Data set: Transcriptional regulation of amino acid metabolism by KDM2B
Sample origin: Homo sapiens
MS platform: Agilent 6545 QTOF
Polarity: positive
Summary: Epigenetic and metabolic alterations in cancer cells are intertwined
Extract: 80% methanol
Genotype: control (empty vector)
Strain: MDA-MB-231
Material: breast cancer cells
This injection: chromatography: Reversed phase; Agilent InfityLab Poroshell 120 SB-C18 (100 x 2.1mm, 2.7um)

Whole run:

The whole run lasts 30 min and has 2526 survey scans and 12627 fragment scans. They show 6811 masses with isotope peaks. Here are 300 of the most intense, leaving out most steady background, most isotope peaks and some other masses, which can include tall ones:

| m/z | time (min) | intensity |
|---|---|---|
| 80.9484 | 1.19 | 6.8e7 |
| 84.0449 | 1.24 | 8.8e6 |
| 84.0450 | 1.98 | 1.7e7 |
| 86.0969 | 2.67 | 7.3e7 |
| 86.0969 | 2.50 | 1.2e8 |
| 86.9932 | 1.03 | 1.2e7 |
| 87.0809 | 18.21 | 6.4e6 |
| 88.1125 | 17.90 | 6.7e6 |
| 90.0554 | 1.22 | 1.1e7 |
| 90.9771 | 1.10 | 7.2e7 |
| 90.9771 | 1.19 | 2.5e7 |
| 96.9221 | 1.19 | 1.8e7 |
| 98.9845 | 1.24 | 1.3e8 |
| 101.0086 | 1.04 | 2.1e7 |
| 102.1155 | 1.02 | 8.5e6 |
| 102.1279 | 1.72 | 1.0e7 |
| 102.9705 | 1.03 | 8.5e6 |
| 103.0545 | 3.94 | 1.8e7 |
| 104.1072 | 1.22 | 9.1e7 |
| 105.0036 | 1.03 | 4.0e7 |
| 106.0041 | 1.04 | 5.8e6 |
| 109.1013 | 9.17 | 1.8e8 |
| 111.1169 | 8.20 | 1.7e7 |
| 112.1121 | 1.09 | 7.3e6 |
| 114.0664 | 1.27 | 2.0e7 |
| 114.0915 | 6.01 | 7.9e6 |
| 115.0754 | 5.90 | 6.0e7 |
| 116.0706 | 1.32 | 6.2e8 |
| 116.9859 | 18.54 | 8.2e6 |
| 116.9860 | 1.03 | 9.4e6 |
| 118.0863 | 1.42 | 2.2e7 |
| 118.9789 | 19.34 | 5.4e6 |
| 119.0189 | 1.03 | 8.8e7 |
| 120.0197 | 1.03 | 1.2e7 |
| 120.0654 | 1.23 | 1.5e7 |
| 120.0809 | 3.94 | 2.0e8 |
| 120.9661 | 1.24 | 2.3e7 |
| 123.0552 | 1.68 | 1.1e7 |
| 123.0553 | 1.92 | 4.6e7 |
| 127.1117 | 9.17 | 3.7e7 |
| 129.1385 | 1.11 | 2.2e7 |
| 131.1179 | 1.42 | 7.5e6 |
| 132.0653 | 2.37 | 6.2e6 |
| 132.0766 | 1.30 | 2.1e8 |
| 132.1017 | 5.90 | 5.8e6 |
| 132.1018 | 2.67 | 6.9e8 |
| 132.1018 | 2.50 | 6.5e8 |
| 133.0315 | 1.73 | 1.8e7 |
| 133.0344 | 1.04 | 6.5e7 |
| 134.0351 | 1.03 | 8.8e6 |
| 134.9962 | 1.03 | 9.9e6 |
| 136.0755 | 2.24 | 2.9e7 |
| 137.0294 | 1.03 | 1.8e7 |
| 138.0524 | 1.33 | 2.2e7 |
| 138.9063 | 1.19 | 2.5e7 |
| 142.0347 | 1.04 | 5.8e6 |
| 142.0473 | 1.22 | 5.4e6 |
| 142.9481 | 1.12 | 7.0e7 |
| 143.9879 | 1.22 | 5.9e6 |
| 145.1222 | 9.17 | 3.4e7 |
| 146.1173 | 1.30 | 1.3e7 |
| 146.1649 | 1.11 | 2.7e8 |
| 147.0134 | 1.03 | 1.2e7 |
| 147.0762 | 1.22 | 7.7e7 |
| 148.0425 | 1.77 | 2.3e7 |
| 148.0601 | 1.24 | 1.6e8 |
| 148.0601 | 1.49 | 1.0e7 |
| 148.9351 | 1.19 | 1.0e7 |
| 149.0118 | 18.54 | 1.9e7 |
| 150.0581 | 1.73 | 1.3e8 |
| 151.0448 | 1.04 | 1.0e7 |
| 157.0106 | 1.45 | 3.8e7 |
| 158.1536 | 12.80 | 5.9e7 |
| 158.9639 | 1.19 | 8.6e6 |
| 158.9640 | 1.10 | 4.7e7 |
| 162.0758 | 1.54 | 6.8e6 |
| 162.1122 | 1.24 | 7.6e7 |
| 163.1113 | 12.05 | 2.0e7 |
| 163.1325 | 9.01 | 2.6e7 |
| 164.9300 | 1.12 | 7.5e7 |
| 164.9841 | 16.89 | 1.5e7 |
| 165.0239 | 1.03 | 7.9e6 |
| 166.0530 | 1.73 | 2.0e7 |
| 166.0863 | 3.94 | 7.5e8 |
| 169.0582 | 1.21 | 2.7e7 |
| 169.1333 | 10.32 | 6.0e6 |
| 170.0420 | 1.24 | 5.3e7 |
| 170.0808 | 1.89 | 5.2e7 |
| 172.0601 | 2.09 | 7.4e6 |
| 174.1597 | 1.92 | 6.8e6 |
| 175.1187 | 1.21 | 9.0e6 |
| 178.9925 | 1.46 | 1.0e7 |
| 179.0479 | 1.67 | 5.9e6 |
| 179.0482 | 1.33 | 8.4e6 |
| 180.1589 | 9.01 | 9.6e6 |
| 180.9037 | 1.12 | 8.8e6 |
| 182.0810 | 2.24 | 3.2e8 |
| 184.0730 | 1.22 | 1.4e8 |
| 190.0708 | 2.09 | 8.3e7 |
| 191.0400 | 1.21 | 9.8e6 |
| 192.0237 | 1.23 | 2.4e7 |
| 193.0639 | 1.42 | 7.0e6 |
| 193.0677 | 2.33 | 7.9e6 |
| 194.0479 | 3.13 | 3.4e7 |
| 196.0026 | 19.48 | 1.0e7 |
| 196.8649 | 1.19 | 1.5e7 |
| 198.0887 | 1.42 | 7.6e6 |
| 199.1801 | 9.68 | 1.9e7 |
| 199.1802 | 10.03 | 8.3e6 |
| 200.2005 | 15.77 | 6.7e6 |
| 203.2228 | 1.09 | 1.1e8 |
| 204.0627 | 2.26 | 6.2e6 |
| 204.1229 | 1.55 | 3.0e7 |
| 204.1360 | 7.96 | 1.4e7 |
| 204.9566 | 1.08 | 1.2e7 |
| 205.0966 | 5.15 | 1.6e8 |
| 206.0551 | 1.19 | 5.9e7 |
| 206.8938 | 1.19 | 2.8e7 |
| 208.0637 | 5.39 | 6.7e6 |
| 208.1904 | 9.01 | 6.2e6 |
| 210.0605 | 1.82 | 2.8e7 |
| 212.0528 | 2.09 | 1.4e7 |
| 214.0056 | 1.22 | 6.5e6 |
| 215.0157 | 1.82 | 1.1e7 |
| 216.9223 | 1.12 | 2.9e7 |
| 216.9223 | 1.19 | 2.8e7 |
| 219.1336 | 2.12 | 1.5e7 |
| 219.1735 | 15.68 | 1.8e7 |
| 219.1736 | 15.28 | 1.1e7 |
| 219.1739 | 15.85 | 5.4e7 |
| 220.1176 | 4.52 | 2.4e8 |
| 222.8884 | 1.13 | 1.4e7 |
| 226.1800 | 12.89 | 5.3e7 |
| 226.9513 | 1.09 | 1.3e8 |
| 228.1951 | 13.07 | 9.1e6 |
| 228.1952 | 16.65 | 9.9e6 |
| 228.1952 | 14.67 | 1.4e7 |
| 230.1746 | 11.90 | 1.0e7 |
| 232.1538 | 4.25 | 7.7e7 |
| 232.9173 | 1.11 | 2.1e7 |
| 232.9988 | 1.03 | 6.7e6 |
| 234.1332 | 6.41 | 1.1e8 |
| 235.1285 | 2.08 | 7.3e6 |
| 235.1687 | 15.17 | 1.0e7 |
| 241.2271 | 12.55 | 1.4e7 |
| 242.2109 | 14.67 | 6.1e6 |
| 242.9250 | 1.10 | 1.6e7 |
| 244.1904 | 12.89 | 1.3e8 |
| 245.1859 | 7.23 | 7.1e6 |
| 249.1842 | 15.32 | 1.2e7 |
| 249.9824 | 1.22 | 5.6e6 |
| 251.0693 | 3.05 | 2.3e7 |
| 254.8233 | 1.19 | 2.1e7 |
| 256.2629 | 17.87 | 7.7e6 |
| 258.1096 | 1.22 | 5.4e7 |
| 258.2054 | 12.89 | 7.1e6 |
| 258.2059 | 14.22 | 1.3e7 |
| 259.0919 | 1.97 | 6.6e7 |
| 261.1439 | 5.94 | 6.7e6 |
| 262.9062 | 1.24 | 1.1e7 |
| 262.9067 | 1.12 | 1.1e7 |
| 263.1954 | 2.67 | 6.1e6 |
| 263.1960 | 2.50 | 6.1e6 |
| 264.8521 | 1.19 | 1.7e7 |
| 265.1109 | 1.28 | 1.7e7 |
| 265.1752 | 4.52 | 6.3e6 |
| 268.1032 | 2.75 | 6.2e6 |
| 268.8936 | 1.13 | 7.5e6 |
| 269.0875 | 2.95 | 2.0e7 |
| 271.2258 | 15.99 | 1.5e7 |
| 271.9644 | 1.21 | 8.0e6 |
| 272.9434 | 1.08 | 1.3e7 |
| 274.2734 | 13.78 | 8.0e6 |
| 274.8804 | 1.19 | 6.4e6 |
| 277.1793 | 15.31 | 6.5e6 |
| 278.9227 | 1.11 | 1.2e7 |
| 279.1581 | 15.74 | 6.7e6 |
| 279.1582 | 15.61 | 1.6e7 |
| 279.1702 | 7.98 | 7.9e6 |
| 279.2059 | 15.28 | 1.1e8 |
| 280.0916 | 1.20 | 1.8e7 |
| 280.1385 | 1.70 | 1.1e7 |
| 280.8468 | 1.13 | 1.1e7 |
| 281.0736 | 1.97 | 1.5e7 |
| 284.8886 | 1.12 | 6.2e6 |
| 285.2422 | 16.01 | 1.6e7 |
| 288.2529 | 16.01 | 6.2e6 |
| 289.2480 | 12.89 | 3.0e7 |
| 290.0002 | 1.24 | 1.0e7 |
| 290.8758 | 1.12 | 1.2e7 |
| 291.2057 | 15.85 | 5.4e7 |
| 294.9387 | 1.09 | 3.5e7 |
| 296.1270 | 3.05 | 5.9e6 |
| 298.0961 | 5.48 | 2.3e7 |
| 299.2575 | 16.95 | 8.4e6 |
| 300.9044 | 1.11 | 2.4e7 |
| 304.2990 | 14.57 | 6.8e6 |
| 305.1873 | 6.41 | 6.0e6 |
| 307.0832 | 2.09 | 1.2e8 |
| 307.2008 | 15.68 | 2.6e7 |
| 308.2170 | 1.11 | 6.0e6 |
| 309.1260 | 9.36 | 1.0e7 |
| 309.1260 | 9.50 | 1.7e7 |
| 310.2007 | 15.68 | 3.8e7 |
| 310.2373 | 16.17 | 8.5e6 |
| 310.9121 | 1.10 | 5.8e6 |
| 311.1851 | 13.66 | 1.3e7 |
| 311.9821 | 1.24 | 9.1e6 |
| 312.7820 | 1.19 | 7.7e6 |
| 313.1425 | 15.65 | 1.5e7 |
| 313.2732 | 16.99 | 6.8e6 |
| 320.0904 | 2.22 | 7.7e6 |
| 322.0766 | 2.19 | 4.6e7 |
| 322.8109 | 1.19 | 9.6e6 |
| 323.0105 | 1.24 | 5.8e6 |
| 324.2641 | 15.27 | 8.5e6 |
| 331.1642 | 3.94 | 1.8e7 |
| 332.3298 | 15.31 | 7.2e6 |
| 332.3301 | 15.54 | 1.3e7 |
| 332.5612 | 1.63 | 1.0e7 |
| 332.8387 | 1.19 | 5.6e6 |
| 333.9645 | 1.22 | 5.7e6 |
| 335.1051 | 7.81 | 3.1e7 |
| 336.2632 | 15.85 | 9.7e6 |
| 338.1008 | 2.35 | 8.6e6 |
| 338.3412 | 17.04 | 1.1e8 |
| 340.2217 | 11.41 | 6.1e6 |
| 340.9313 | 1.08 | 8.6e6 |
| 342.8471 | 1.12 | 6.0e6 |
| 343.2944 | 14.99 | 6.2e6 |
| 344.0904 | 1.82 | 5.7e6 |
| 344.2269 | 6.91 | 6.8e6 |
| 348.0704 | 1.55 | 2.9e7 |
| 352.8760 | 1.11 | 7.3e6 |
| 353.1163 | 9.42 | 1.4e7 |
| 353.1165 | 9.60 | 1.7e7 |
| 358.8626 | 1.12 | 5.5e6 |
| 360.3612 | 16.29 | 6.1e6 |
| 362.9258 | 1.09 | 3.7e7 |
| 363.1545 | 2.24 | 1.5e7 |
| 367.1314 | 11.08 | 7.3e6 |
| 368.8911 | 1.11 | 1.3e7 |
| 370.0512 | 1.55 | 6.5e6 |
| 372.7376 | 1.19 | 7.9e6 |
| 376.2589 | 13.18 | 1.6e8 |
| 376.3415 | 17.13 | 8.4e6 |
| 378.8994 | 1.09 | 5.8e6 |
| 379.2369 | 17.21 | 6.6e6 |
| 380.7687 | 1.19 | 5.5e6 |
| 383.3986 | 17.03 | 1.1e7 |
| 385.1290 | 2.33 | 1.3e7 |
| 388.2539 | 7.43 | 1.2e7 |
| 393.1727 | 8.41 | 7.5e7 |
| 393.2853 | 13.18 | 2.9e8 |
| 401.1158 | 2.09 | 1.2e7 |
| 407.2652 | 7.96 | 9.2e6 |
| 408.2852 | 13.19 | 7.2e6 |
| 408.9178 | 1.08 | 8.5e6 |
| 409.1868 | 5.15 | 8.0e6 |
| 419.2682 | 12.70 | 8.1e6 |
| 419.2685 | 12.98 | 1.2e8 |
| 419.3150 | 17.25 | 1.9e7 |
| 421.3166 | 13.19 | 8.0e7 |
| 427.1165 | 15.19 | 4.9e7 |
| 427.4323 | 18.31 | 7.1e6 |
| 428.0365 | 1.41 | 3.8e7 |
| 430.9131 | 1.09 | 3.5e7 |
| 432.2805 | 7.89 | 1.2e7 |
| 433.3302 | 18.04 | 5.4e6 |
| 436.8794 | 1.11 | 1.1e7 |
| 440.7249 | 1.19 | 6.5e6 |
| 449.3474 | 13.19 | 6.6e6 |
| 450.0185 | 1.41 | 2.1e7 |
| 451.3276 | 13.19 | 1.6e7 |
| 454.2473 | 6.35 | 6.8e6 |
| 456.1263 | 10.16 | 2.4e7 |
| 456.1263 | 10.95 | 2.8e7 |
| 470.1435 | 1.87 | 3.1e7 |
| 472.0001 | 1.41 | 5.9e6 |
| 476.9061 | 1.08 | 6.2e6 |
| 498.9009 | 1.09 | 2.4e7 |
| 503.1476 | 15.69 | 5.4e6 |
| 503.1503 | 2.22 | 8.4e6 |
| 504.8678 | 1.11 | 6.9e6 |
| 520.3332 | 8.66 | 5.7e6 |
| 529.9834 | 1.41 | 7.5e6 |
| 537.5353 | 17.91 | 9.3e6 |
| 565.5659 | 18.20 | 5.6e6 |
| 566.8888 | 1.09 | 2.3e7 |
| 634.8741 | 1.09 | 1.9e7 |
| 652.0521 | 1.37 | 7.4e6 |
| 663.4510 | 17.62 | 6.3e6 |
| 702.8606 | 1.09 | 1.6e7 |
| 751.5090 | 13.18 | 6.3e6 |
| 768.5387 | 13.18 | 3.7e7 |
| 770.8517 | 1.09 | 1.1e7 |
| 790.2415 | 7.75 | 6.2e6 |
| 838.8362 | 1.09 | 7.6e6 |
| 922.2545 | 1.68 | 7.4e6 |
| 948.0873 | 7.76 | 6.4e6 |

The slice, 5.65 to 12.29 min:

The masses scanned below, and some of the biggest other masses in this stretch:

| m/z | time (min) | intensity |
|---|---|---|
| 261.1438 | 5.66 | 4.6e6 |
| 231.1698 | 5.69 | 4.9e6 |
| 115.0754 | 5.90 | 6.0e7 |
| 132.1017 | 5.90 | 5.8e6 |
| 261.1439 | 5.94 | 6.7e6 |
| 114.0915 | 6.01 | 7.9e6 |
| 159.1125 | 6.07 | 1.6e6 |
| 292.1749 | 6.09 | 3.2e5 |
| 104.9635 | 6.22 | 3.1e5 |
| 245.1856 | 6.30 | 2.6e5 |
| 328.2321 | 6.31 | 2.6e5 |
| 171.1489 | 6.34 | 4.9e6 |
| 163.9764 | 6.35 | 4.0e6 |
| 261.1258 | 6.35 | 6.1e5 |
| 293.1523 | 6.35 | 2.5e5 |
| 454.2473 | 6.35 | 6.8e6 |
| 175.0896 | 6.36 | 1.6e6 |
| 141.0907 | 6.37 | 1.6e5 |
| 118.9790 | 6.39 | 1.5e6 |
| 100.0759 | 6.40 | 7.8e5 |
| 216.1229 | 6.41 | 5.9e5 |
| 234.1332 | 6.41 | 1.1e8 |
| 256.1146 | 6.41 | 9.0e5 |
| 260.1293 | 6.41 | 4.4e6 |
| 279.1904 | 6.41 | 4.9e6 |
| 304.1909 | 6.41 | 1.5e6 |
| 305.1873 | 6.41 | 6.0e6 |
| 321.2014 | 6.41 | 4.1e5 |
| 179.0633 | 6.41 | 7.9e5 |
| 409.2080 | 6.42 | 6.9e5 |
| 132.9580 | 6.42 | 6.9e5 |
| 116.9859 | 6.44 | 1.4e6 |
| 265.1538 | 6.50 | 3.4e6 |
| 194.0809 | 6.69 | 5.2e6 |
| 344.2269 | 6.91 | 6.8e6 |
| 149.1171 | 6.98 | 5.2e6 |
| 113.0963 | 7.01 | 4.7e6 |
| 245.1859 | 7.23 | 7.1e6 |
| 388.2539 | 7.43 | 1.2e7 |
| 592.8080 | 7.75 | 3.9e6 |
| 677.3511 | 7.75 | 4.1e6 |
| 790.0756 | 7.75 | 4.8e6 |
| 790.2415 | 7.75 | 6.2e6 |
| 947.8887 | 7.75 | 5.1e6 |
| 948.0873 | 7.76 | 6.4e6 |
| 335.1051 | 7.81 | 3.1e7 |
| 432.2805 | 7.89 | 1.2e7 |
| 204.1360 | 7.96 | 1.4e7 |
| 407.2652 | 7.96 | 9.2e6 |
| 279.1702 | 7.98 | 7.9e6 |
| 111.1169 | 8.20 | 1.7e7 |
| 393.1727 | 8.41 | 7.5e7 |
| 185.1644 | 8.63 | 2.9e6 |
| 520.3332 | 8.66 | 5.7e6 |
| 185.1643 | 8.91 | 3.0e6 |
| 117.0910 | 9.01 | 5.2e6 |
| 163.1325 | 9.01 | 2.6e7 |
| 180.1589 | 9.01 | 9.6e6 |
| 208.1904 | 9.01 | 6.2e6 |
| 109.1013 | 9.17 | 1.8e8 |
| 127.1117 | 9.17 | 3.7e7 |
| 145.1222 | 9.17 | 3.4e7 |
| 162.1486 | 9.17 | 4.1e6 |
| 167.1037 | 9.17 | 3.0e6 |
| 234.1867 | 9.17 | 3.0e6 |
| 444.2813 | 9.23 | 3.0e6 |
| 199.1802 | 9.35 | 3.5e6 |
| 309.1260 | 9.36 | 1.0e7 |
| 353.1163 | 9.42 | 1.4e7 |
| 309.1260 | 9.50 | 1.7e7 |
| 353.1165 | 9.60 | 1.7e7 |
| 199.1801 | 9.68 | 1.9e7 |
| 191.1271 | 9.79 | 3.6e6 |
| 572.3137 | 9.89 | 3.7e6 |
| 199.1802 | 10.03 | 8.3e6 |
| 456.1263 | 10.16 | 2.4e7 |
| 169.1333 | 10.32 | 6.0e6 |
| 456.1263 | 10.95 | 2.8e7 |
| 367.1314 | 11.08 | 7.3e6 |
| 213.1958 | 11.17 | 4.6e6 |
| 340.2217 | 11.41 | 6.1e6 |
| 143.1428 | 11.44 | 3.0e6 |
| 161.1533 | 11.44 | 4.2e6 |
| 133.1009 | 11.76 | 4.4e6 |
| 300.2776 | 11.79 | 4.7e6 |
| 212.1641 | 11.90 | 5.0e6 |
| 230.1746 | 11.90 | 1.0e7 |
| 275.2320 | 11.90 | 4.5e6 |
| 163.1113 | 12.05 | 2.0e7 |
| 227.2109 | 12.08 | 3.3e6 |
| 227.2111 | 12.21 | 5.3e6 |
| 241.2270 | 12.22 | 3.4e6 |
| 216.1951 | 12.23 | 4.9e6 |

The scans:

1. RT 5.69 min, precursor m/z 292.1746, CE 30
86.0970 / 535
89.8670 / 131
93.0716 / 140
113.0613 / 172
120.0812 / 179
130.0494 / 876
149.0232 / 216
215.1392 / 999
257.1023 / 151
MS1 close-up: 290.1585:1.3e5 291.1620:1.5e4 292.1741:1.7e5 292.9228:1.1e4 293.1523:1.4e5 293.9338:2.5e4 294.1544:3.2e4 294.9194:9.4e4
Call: Ion formula probably C13H26NO6+. This scan alone may not settle the call. (p = 0.85).
Fragment ions: 149.0232 C8H5O3+

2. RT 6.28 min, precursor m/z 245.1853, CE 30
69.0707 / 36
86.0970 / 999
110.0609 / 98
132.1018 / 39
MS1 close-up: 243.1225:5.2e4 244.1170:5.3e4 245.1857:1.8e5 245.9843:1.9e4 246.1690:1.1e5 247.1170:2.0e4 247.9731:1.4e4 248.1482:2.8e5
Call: Likely formula C12H24N2O3 ([M+H]+, ion C12H25N2O3+). (p = 0.97). Class: Carboxylic acids and derivatives.
Fragment ions: 110.0609 C6H8NO+; 86.0970 C5H12N+
Chance of each structure for C12H24N2O3 [M+H]+: 0.06 Isoleucylisoleucine, CCC(C)C(N)C(=O)NC(C(=O)O)C(C)CC; 0.05 Leucylleucine, CC(C)CC(N)C(=O)NC(CC(C)C)C(=O)O; 0.05 H-Leu-Ile-OH, CCC(C)C(NC(=O)C(N)CC(C)C)C(=O)O; 0.04 H-Ile-Leu-OH, CCC(C)C(N)C(=O)NC(CC(C)C)C(=O)O; 0.80 none of these

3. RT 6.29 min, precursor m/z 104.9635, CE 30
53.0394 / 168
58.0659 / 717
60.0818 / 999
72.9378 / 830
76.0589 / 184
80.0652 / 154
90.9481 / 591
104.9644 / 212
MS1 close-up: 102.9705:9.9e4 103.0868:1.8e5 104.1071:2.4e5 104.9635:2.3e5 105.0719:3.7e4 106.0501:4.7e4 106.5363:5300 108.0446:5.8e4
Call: Reads as iron adduct ion (FeCH5O2+). (p = 0.97)

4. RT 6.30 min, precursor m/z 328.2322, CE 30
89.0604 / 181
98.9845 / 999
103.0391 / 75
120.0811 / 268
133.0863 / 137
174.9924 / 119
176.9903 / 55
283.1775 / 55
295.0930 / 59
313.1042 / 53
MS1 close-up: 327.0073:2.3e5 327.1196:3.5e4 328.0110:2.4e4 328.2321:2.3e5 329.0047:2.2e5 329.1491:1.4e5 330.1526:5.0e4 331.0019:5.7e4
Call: Ion formula probably C14H34NO7+. Some main peaks are unassigned, so the spectrum may be mixed. The spectrum may be mixed.

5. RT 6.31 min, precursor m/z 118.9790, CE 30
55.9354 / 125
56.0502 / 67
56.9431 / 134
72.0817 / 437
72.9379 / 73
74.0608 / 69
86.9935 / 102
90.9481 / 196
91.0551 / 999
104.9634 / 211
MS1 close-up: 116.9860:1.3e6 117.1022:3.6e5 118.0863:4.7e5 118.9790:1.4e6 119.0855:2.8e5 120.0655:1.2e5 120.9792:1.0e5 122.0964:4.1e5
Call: Likely inorganic or metal-containing ion. This scan alone may not settle the call. (p = 0.78)

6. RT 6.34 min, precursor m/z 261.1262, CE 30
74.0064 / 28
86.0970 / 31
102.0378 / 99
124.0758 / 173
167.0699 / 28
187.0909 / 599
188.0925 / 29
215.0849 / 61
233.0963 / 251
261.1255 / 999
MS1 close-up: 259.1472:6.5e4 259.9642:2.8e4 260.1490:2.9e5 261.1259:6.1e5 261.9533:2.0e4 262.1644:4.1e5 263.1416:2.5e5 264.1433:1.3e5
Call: Losses from the precursor: C2H4 to 233.0963, C2H6O to 215.0849. Candidate ion formulas, none certain: C11H21N2O3S+, score 0.81. The first would be C11H20N2O3S as [M+H]+. Assuming C11H21N2O3S+: fragments: 233.0963 C9H17N2O3S+, 215.0849 C9H15N2O2S+, 187.0909 C8H15N2OS+, 167.0699 C9H11O3+, 124.0758 C7H10NO+, 102.0378 C4H8NS+, 86.0970 C5H12N+, 74.0064 C2H4NS+.

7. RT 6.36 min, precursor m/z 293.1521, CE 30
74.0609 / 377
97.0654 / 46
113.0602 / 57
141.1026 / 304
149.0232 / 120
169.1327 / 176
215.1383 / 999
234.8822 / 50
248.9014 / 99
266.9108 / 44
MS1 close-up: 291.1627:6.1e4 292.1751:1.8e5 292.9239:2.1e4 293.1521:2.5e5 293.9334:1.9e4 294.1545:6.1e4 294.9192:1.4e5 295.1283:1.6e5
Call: Small ions: 141.1026 C7H13N2O+, 113.0602 C6H9O2+, 74.0609 C3H8NO+.

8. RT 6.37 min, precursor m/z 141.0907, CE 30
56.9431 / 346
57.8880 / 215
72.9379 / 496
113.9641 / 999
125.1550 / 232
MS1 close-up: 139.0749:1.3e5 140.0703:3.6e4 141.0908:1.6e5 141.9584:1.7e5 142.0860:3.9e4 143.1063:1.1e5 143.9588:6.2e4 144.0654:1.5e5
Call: Likely formula C8H12O2 ([M+H]+, ion C8H13O2+). Some main peaks are unassigned, so the spectrum may be mixed.

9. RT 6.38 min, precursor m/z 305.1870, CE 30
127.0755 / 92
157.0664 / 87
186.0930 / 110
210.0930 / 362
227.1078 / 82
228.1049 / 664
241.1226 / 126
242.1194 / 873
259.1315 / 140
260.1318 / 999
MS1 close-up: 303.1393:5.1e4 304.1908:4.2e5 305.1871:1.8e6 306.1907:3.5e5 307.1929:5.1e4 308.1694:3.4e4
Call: Losses from the precursor: C2H7N to 260.1318. Small ions: 127.0755 C7H11O2+.

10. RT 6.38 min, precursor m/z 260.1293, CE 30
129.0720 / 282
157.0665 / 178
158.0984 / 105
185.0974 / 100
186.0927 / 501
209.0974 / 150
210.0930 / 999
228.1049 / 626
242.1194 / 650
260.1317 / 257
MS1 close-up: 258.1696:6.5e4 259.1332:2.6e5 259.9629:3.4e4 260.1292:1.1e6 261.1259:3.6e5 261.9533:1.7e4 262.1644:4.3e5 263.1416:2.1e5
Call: Reads as calcium adduct ion (CaC11H24O4+). (p = 0.52)

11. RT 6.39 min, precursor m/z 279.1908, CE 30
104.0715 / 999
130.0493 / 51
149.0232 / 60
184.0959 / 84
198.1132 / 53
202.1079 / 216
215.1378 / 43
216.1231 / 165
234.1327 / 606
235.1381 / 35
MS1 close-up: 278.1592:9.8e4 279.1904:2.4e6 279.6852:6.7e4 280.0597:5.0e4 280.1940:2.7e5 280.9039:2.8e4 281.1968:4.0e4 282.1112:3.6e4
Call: Likely formula C12H23NO5 ([M+NH4]+, ion C12H27N2O5+). (p = 0.74).
Fragment ions: 216.1231 C10H18NO4+; 202.1079 C9H16NO4+; 198.1132 C10H16NO3+; 130.0493 C5H8NO3+; 104.0715 C4H10NO2+

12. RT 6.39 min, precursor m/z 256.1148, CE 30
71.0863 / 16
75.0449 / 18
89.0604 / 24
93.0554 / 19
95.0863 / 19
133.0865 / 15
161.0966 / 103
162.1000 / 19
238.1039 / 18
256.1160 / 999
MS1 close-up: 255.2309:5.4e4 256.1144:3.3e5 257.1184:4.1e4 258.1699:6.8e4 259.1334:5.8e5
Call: Likely formula C10H19NO5 ([M+Na]+, ion C10H19NNaO5+). (p = 0.92). Class: Carboxylic acids and derivatives. This ion alone may not settle the call.
Fragment ions: 256.1160 C10H19NNaO5+ (precursor); 133.0865 C6H13O3+; 95.0863 C7H11+; 93.0554 C3H9O3+; 89.0604 C4H9O2+; 75.0449 C3H7O2+; 71.0863 C5H11+

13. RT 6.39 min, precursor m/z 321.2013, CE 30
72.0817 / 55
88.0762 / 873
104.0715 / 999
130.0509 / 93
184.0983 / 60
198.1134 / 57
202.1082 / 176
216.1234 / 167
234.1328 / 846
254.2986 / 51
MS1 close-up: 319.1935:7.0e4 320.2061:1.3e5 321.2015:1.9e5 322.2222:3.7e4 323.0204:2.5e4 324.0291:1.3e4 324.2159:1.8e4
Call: Likely formula C14H28N2O6 ([M+H]+, ion C14H29N2O6+). (p = 0.88).
Fragment ions: 216.1234 C10H18NO4+; 202.1082 C9H16NO4+; 130.0509 C5H8NO3+; 104.0715 C4H10NO2+; 88.0762 C4H10NO+; 72.0817 C4H10N+
Chance of each structure for C14H28N2O6 [M+H]+: 0.12 N,N,N`,N`-Tetrakis(2-hydroxyethyl)hexanediamide, O=C(CCCCC(=O)N(CCO)CCO)N(CCO)CCO; 0.05 bis[2-(2-hydroxyethylamino)ethyl] hexanedioate, O=C(CCCCC(=O)OCCNCCO)OCCNCCO; 0.83 none of these

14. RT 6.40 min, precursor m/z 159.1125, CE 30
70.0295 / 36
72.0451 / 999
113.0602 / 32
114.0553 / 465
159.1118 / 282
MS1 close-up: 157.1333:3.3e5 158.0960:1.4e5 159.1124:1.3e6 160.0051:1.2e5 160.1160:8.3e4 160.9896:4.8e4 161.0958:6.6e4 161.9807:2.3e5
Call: Tentatively N,N-dimethylmorpholine-4-carboxamide, CN(C)C(=O)N1CCOCC1 or a related isomer (C7H14N2O2, [M+H]+). (p = 0.51).
Fragment ions: 159.1118 C7H15N2O2+ (precursor); 114.0553 C5H8NO2+ (loss of C2H7N); 72.0451 C3H6NO+ (loss of C4H9NO)
Chance of each structure for C7H14N2O2 [M+H]+: 0.39 N,N-dimethylmorpholine-4-carboxamide, CN(C)C(=O)N1CCOCC1; 0.61 none of these

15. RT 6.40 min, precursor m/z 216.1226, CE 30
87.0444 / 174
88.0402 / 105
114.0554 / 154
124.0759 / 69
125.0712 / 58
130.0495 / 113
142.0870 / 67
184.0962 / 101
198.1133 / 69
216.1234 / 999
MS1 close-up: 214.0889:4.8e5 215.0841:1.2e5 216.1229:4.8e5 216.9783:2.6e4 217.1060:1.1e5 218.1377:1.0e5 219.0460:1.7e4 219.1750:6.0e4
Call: Appears at about the same time as scan 11, whose fragments include this mass, so it may be a piece broken off in the ion source. From this scan alone: Likely formula C10H17NO4 ([M+H]+, ion C10H18NO4+). (p = 0.85).
Fragment ions: 216.1234 C10H18NO4+ (precursor); 198.1133 C10H16NO3+ (loss of H2O); 142.0870 C7H12NO2+ (loss of C3H6O2); 130.0495 C5H8NO3+ (loss of C5H10O); 124.0759 C7H10NO+ (loss of C3H8O3); 114.0554 C5H8NO2+; 88.0402 C3H6NO2+; 87.0444 C4H7O2+

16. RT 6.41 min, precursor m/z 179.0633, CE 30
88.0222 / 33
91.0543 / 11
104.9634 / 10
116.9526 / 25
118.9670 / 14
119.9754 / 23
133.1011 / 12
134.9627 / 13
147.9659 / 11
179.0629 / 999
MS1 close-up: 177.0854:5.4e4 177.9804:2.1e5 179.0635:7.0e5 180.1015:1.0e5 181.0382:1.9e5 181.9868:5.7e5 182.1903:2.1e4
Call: Likely inorganic or metal-containing ion. This scan alone may not settle the call. (p = 0.78)

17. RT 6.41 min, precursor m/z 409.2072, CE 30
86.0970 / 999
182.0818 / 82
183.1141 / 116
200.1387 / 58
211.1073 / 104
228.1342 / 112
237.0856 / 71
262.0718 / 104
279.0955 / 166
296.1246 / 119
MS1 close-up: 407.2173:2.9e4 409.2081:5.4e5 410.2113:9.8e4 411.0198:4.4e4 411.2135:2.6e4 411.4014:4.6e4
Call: Tentatively Ile-Asn-Tyr, CCC(C)C(N)C(=O)NC(CC(N)=O)C(=O)NC(Cc1ccc(O)cc1)C(=O)O or a related isomer (C19H28N4O6, [M+H]+). (p = 0.53). Class: Polypeptides.
Fragment ions: 296.1246 C13H18N3O5+; 262.0718 C13H12NO5+; 228.1342 C10H18N3O3+; 183.1141 C9H15N2O2+; 182.0818 C9H12NO3+; 86.0970 C5H12N+
Chance of each structure for C19H28N4O6 [M+H]+: 0.16 Ile-Asn-Tyr, CCC(C)C(N)C(=O)NC(CC(N)=O)C(=O)NC(Cc1ccc(O)cc1)C(=O)O; 0.14 Leu-Asn-Tyr, CC(C)CC(N)C(=O)NC(CC(N)=O)C(=O)NC(Cc1ccc(O)cc1)C(=O)O; 0.70 none of these

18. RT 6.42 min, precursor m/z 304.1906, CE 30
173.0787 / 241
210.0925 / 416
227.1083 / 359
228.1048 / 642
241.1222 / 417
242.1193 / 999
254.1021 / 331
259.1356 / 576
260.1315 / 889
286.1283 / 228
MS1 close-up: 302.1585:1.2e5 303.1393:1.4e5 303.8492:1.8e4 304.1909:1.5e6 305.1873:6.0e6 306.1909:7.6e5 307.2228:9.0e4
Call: Losses from the precursor: C2H7N to 259.1356.

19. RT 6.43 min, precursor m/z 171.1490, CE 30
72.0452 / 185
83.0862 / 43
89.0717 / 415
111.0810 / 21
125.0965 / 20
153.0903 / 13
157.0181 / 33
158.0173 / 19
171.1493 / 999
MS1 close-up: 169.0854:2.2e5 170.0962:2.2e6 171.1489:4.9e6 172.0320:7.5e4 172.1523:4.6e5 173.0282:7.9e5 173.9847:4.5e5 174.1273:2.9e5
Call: [M+H]+ of C9H18N2O; best candidate, uncertain: 3-Cyclohexyl-1,1-dimethylurea, CN(C)C(=O)NC1CCCCC1. (p = 0.65).
Fragment ions: 171.1493 C9H19N2O+ (precursor); 125.0965 C8H13O+ (loss of CH6N2); 111.0810 C7H11O+ (loss of C2H8N2); 89.0717 C3H9N2O+ (loss of C6H10); 83.0862 C6H11+ (loss of C3H8N2O); 72.0452 C3H6NO+ (loss of C6H13N)
Chance of each structure for C9H18N2O [M+H]+: 0.65 3-Cyclohexyl-1,1-dimethylurea, CN(C)C(=O)NC1CCCCC1; 0.35 none of these

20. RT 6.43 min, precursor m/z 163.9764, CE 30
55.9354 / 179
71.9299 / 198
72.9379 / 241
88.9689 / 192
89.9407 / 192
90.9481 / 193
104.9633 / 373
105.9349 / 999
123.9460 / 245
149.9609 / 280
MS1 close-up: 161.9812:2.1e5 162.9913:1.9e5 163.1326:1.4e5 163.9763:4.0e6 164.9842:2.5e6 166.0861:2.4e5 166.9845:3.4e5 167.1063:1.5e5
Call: Likely inorganic or metal-containing ion. (p = 0.80)

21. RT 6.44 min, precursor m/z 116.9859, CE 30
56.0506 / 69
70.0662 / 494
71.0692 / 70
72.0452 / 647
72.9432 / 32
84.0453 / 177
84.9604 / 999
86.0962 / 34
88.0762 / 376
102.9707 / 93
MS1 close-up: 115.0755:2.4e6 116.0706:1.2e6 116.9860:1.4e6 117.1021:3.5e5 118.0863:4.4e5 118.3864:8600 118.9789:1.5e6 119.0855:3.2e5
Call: Losses from the precursor: CH4O to 84.9604.

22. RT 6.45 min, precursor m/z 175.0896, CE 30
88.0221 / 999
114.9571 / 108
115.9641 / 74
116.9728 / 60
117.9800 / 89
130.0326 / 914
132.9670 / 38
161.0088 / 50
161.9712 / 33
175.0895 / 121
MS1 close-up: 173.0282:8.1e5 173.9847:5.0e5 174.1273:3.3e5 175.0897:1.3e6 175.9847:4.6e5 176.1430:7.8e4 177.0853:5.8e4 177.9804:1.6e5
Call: Likely formula C7H14N2OS ([M+H]+, ion C7H15N2OS+). (p = 0.89).
Fragment ions: 175.0895 C7H15N2OS+ (precursor); 130.0326 C5H8NOS+ (loss of C2H7N); 88.0221 C3H6NS+ (loss of C4H9NO)
Chance of each structure for C7H14N2OS [M+H]+: 0.37 N,N-dimethylmorpholine-4-carbothioamide, CN(C)C(=S)N1CCOCC1; 0.63 none of these

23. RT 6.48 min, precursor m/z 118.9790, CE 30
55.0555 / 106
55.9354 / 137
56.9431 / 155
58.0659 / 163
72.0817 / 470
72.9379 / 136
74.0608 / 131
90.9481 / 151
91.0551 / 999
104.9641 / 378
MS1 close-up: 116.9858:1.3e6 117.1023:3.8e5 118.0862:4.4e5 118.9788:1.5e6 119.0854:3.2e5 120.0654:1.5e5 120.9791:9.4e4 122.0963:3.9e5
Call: Likely inorganic or metal-containing ion. This scan alone may not settle the call. (p = 0.78)

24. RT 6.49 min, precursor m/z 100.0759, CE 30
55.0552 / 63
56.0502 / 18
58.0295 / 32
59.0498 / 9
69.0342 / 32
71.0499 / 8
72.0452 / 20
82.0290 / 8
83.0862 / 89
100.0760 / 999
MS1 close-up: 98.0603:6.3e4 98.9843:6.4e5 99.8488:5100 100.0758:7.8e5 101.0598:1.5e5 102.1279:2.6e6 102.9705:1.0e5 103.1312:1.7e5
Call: Ion formula probably C5H10NO+. Possibly formed in the source. (p = 0.85).
Fragment ions: 100.0760 C5H10NO+ (precursor); 72.0452 C3H6NO+ (loss of C2H4); 71.0499 C4H7O+ (loss of CH3N); 69.0342 C4H5O+ (loss of CH5N); 59.0498 C3H7O+ (loss of C2H3N); 58.0295 C2H4NO+ (loss of C3H6); 56.0502 C3H6N+ (loss of C2H4O); 55.0552 C4H7+ (loss of CH3NO)

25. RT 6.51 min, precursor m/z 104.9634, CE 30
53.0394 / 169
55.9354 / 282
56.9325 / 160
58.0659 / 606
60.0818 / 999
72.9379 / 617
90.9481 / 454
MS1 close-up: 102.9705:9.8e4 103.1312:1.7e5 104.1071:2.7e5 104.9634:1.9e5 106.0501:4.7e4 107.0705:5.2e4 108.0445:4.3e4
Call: Reads as iron adduct ion (FeCH5O2+). (p = 0.97)

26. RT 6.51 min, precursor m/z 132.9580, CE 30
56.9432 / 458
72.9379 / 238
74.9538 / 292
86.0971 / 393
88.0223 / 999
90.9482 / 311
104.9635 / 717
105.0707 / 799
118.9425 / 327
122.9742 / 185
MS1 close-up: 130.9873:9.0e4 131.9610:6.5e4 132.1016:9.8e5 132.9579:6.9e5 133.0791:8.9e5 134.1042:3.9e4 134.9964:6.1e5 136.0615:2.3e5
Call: Likely inorganic or metal-containing ion. (p = 0.80) The spectrum may be mixed.

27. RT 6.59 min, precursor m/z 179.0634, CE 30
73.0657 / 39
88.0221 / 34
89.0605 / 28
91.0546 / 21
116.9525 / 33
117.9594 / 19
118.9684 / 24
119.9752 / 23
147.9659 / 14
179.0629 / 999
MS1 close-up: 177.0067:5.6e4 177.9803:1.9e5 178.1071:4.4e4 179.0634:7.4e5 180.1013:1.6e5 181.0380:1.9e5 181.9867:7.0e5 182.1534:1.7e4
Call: Likely inorganic or metal-containing ion. This scan alone may not settle the call. (p = 0.78)

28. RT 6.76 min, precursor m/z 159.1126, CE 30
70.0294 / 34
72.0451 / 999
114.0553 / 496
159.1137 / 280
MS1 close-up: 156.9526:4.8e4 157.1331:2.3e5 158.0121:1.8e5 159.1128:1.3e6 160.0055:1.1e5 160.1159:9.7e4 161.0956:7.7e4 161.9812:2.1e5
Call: Tentatively N,N-dimethylmorpholine-4-carboxamide, CN(C)C(=O)N1CCOCC1 or a related isomer (C7H14N2O2, [M+H]+). (p = 0.51).
Fragment ions: 159.1137 C7H15N2O2+ (precursor); 114.0553 C5H8NO2+ (loss of C2H7N); 72.0451 C3H6NO+ (loss of C4H9NO)
Chance of each structure for C7H14N2O2 [M+H]+: 0.40 N,N-dimethylmorpholine-4-carboxamide, CN(C)C(=O)N1CCOCC1; 0.60 none of these

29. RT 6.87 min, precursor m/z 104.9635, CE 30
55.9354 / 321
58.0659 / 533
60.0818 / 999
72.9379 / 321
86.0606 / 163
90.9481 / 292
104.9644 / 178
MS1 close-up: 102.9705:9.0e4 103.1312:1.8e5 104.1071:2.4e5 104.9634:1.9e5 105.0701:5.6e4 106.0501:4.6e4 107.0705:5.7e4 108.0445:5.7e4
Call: Reads as iron adduct ion (FeCH5O2+). (p = 0.97)

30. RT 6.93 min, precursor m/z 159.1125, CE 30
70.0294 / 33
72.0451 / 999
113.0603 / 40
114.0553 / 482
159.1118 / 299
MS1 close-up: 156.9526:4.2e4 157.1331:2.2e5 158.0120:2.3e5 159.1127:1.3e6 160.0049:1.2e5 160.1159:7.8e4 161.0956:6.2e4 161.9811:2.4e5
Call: Tentatively N,N-dimethylmorpholine-4-carboxamide, CN(C)C(=O)N1CCOCC1 or a related isomer (C7H14N2O2, [M+H]+). (p = 0.51).
Fragment ions: 159.1118 C7H15N2O2+ (precursor); 114.0553 C5H8NO2+ (loss of C2H7N); 72.0451 C3H6NO+ (loss of C4H9NO)
Chance of each structure for C7H14N2O2 [M+H]+: 0.39 N,N-dimethylmorpholine-4-carboxamide, CN(C)C(=O)N1CCOCC1; 0.61 none of these

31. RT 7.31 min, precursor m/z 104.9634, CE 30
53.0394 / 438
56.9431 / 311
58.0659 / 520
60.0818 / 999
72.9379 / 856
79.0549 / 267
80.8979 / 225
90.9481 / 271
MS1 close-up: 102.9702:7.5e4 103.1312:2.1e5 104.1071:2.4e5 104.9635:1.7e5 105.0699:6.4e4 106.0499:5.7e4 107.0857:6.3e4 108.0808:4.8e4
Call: Reads as iron adduct ion (FeCH5O2+). (p = 0.97)

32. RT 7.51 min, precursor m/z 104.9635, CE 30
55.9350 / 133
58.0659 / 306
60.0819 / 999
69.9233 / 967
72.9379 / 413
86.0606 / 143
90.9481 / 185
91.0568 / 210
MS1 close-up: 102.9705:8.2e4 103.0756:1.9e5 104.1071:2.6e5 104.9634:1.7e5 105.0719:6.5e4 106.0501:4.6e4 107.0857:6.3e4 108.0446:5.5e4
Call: Reads as iron adduct ion (FeCH5O2+). This scan alone may not settle the call. (p = 0.95)

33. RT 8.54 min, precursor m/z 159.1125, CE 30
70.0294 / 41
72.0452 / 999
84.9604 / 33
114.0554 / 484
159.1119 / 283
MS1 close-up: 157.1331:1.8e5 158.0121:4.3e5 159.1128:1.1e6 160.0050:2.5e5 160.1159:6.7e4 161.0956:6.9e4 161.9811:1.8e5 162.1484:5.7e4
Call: [M+H]+ of C7H14N2O2; best candidate, uncertain: N,N-dimethylmorpholine-4-carboxamide, CN(C)C(=O)N1CCOCC1. (p = 0.55).
Fragment ions: 159.1119 C7H15N2O2+ (precursor); 114.0554 C5H8NO2+ (loss of C2H7N); 72.0452 C3H6NO+ (loss of C4H9NO); 70.0294 C3H4NO+ (loss of C4H11NO)
Chance of each structure for C7H14N2O2 [M+H]+: 0.55 N,N-dimethylmorpholine-4-carboxamide, CN(C)C(=O)N1CCOCC1; 0.45 none of these

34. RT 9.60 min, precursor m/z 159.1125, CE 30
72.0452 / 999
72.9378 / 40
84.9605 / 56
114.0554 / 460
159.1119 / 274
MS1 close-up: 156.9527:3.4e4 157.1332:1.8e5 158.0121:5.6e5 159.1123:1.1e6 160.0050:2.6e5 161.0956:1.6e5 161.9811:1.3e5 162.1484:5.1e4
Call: [M+H]+ of C7H14N2O2; best candidate, uncertain: N,N-dimethylmorpholine-4-carboxamide, CN(C)C(=O)N1CCOCC1. (p = 0.55).
Fragment ions: 159.1119 C7H15N2O2+ (precursor); 114.0554 C5H8NO2+ (loss of C2H7N); 72.0452 C3H6NO+ (loss of C4H9NO)
Chance of each structure for C7H14N2O2 [M+H]+: 0.55 N,N-dimethylmorpholine-4-carboxamide, CN(C)C(=O)N1CCOCC1; 0.45 none of these

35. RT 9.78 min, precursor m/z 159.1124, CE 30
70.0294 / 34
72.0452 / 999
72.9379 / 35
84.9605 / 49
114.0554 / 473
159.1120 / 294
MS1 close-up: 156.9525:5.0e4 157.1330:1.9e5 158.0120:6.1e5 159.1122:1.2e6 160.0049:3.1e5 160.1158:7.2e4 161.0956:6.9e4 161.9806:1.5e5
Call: [M+H]+ of C7H14N2O2; best candidate, uncertain: N,N-dimethylmorpholine-4-carboxamide, CN(C)C(=O)N1CCOCC1. (p = 0.55).
Fragment ions: 159.1120 C7H15N2O2+ (precursor); 114.0554 C5H8NO2+ (loss of C2H7N); 72.0452 C3H6NO+ (loss of C4H9NO)
Chance of each structure for C7H14N2O2 [M+H]+: 0.55 N,N-dimethylmorpholine-4-carboxamide, CN(C)C(=O)N1CCOCC1; 0.45 none of these

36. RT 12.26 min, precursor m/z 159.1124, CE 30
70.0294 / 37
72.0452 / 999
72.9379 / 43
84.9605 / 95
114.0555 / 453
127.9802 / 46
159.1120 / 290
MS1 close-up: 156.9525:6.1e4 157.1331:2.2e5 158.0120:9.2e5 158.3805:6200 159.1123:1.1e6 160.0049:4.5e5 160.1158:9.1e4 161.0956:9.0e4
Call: [M+H]+ of C7H14N2O2; best candidate, uncertain: N,N-dimethylmorpholine-4-carboxamide, CN(C)C(=O)N1CCOCC1. (p = 0.55).
Fragment ions: 159.1120 C7H15N2O2+ (precursor); 114.0555 C5H8NO2+ (loss of C2H7N); 72.0452 C3H6NO+ (loss of C4H9NO)
Chance of each structure for C7H14N2O2 [M+H]+: 0.55 N,N-dimethylmorpholine-4-carboxamide, CN(C)C(=O)N1CCOCC1; 0.45 none of these

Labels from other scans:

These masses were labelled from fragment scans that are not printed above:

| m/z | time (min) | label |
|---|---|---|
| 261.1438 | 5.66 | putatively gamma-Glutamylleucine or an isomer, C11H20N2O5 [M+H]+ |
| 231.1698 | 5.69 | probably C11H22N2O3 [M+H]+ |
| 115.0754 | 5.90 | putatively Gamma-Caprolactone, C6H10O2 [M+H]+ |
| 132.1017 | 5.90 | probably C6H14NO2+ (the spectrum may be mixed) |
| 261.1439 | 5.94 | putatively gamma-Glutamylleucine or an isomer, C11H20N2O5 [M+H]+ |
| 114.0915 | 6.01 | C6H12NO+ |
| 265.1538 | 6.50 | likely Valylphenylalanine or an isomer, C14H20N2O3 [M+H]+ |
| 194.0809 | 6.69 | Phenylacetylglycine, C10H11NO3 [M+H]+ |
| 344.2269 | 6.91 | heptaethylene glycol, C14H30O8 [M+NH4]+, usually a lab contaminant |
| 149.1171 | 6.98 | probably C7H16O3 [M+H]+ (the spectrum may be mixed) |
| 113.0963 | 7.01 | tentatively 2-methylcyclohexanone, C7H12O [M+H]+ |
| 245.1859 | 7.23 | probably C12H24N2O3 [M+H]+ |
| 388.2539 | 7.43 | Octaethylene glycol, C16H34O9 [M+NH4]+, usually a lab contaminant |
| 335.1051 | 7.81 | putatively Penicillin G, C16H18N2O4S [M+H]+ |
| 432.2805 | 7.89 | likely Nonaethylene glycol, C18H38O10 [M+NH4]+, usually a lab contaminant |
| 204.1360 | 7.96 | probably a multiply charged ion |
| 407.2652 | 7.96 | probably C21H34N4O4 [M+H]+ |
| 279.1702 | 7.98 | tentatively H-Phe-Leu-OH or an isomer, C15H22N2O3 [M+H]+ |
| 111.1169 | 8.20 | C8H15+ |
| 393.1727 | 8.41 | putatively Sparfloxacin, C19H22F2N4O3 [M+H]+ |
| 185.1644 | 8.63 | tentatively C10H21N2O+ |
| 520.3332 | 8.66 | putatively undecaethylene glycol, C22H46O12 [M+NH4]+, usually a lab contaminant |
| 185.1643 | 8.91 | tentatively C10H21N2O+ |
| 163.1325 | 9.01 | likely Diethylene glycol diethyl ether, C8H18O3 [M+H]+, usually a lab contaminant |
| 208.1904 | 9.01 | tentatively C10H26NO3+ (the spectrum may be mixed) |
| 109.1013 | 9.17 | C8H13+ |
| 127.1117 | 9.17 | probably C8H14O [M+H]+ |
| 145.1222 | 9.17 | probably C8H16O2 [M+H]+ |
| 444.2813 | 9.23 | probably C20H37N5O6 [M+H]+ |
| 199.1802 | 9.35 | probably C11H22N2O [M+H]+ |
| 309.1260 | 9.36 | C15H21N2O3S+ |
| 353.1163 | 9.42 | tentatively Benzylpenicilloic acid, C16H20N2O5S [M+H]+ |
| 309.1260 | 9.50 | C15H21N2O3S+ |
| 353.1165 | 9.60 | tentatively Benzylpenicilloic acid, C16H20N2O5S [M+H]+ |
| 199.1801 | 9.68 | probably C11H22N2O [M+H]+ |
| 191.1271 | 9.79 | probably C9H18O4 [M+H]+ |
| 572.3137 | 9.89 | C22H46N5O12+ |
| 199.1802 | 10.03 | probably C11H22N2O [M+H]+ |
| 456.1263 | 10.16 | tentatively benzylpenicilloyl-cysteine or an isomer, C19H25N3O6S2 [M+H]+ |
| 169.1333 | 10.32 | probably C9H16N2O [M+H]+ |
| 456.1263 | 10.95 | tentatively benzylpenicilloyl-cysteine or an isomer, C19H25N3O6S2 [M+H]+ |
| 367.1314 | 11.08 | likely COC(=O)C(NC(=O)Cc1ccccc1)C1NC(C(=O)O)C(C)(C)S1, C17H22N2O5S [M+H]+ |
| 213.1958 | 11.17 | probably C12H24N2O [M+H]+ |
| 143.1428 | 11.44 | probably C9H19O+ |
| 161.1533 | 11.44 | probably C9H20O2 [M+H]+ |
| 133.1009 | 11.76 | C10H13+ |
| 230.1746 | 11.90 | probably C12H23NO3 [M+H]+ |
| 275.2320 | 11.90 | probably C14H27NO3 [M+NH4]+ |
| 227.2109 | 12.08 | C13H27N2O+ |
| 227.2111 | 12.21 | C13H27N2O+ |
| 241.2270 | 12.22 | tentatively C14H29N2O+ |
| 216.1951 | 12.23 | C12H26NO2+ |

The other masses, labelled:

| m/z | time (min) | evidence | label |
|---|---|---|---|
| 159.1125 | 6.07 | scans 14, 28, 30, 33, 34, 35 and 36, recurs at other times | tentatively N,N-dimethylmorpholine-4-carboxamide or an isomer, C7H14N2O2 [M+H]+ (perhaps background, or a peak's tail) |
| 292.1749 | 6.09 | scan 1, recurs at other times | tentatively C13H26NO6+ (perhaps background, or a peak's tail) |
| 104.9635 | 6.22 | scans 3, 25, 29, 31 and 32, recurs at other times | probably an iron adduct ion (perhaps background, or a peak's tail) |
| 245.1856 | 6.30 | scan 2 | probably C12H24N2O3 [M+H]+ |
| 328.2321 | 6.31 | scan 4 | tentatively C14H34NO7+ (the spectrum may be mixed) |
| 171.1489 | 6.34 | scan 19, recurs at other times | tentatively 3-Cyclohexyl-1,1-dimethylurea, C9H18N2O [M+H]+ (perhaps background, or a peak's tail) |
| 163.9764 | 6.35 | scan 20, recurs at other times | probably an inorganic or metal-containing ion (perhaps background, or a peak's tail) |
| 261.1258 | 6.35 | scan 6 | unknown |
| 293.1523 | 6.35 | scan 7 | unknown |
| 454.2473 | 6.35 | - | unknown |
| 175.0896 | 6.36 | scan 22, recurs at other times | probably C7H14N2OS [M+H]+ (perhaps background, or a peak's tail) |
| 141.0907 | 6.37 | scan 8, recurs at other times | probably C8H12O2 [M+H]+ (the spectrum may be mixed) (perhaps background, or a peak's tail) |
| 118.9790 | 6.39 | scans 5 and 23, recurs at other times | probably an inorganic or metal-containing ion (perhaps background, or a peak's tail) |
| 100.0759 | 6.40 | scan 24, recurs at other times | tentatively C5H10NO+ (perhaps background, or a peak's tail) |
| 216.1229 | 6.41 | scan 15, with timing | C10H18NO4+, probably an in-source fragment of the molecule that gives 279.1904 (C12H23NO5) |
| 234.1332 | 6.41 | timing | probably [M+H]+ of the molecule that gives 256.1146 (C10H19NO5) |
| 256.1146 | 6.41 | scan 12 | probably C10H19NO5 [M+Na]+ |
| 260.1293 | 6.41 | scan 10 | probably a calcium adduct ion |
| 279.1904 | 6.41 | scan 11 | probably C12H23NO5 [M+NH4]+ |
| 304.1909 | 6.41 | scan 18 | unknown |
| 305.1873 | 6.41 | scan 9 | unknown |
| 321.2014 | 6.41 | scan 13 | probably C14H28N2O6 [M+H]+ |
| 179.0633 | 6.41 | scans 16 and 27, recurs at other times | probably an inorganic or metal-containing ion (perhaps background, or a peak's tail) |
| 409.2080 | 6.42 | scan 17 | tentatively Ile-Asn-Tyr or an isomer, C19H28N4O6 [M+H]+ |
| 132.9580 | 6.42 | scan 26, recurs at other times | probably an inorganic or metal-containing ion (perhaps background, or a peak's tail) |
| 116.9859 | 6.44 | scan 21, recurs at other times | unknown (perhaps background, or a peak's tail) |
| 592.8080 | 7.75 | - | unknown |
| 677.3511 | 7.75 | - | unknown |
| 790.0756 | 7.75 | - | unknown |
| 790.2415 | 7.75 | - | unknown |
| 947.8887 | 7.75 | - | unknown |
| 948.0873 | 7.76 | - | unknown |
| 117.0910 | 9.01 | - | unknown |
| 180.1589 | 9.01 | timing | probably [M+NH4]+ of the molecule that gives 163.1325 (likely Diethylene glycol diethyl ether), usually a lab contaminant |
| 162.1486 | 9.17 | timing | probably [M+NH4]+ of the molecule that gives 145.1222 (C8H16O2) |
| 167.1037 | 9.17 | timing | probably [M+Na]+ of the molecule that gives 145.1222 (C8H16O2) |
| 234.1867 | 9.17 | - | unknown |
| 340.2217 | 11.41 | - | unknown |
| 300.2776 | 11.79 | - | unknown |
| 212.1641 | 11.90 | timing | probably [M+H-H2O]+ of the molecule that gives 230.1746 (C12H23NO3) |
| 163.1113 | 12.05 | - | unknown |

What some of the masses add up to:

- At 6.41 min, 2 masses probably come from one molecule, C12H23NO5: 279.1904 [M+NH4]+ and 216.1229 fragment.
- At 6.41 min, 2 masses probably come from one molecule, C10H19NO5: 256.1146 [M+Na]+ and 234.1332 [M+H]+.
- At 9.01 min, 2 masses probably come from one molecule, likely Diethylene glycol diethyl ether (C8H18O3), usually a lab contaminant: 163.1325 [M+H]+ and 180.1589 [M+NH4]+.
- At 9.17 min, 3 masses probably come from one molecule, C8H16O2: 145.1222 [M+H]+, 167.1037 [M+Na]+ and 162.1486 [M+NH4]+.
- At 11.90 min, 2 masses probably come from one molecule, C12H23NO3: 230.1746 [M+H]+ and 212.1641 [M+H-H2O]+.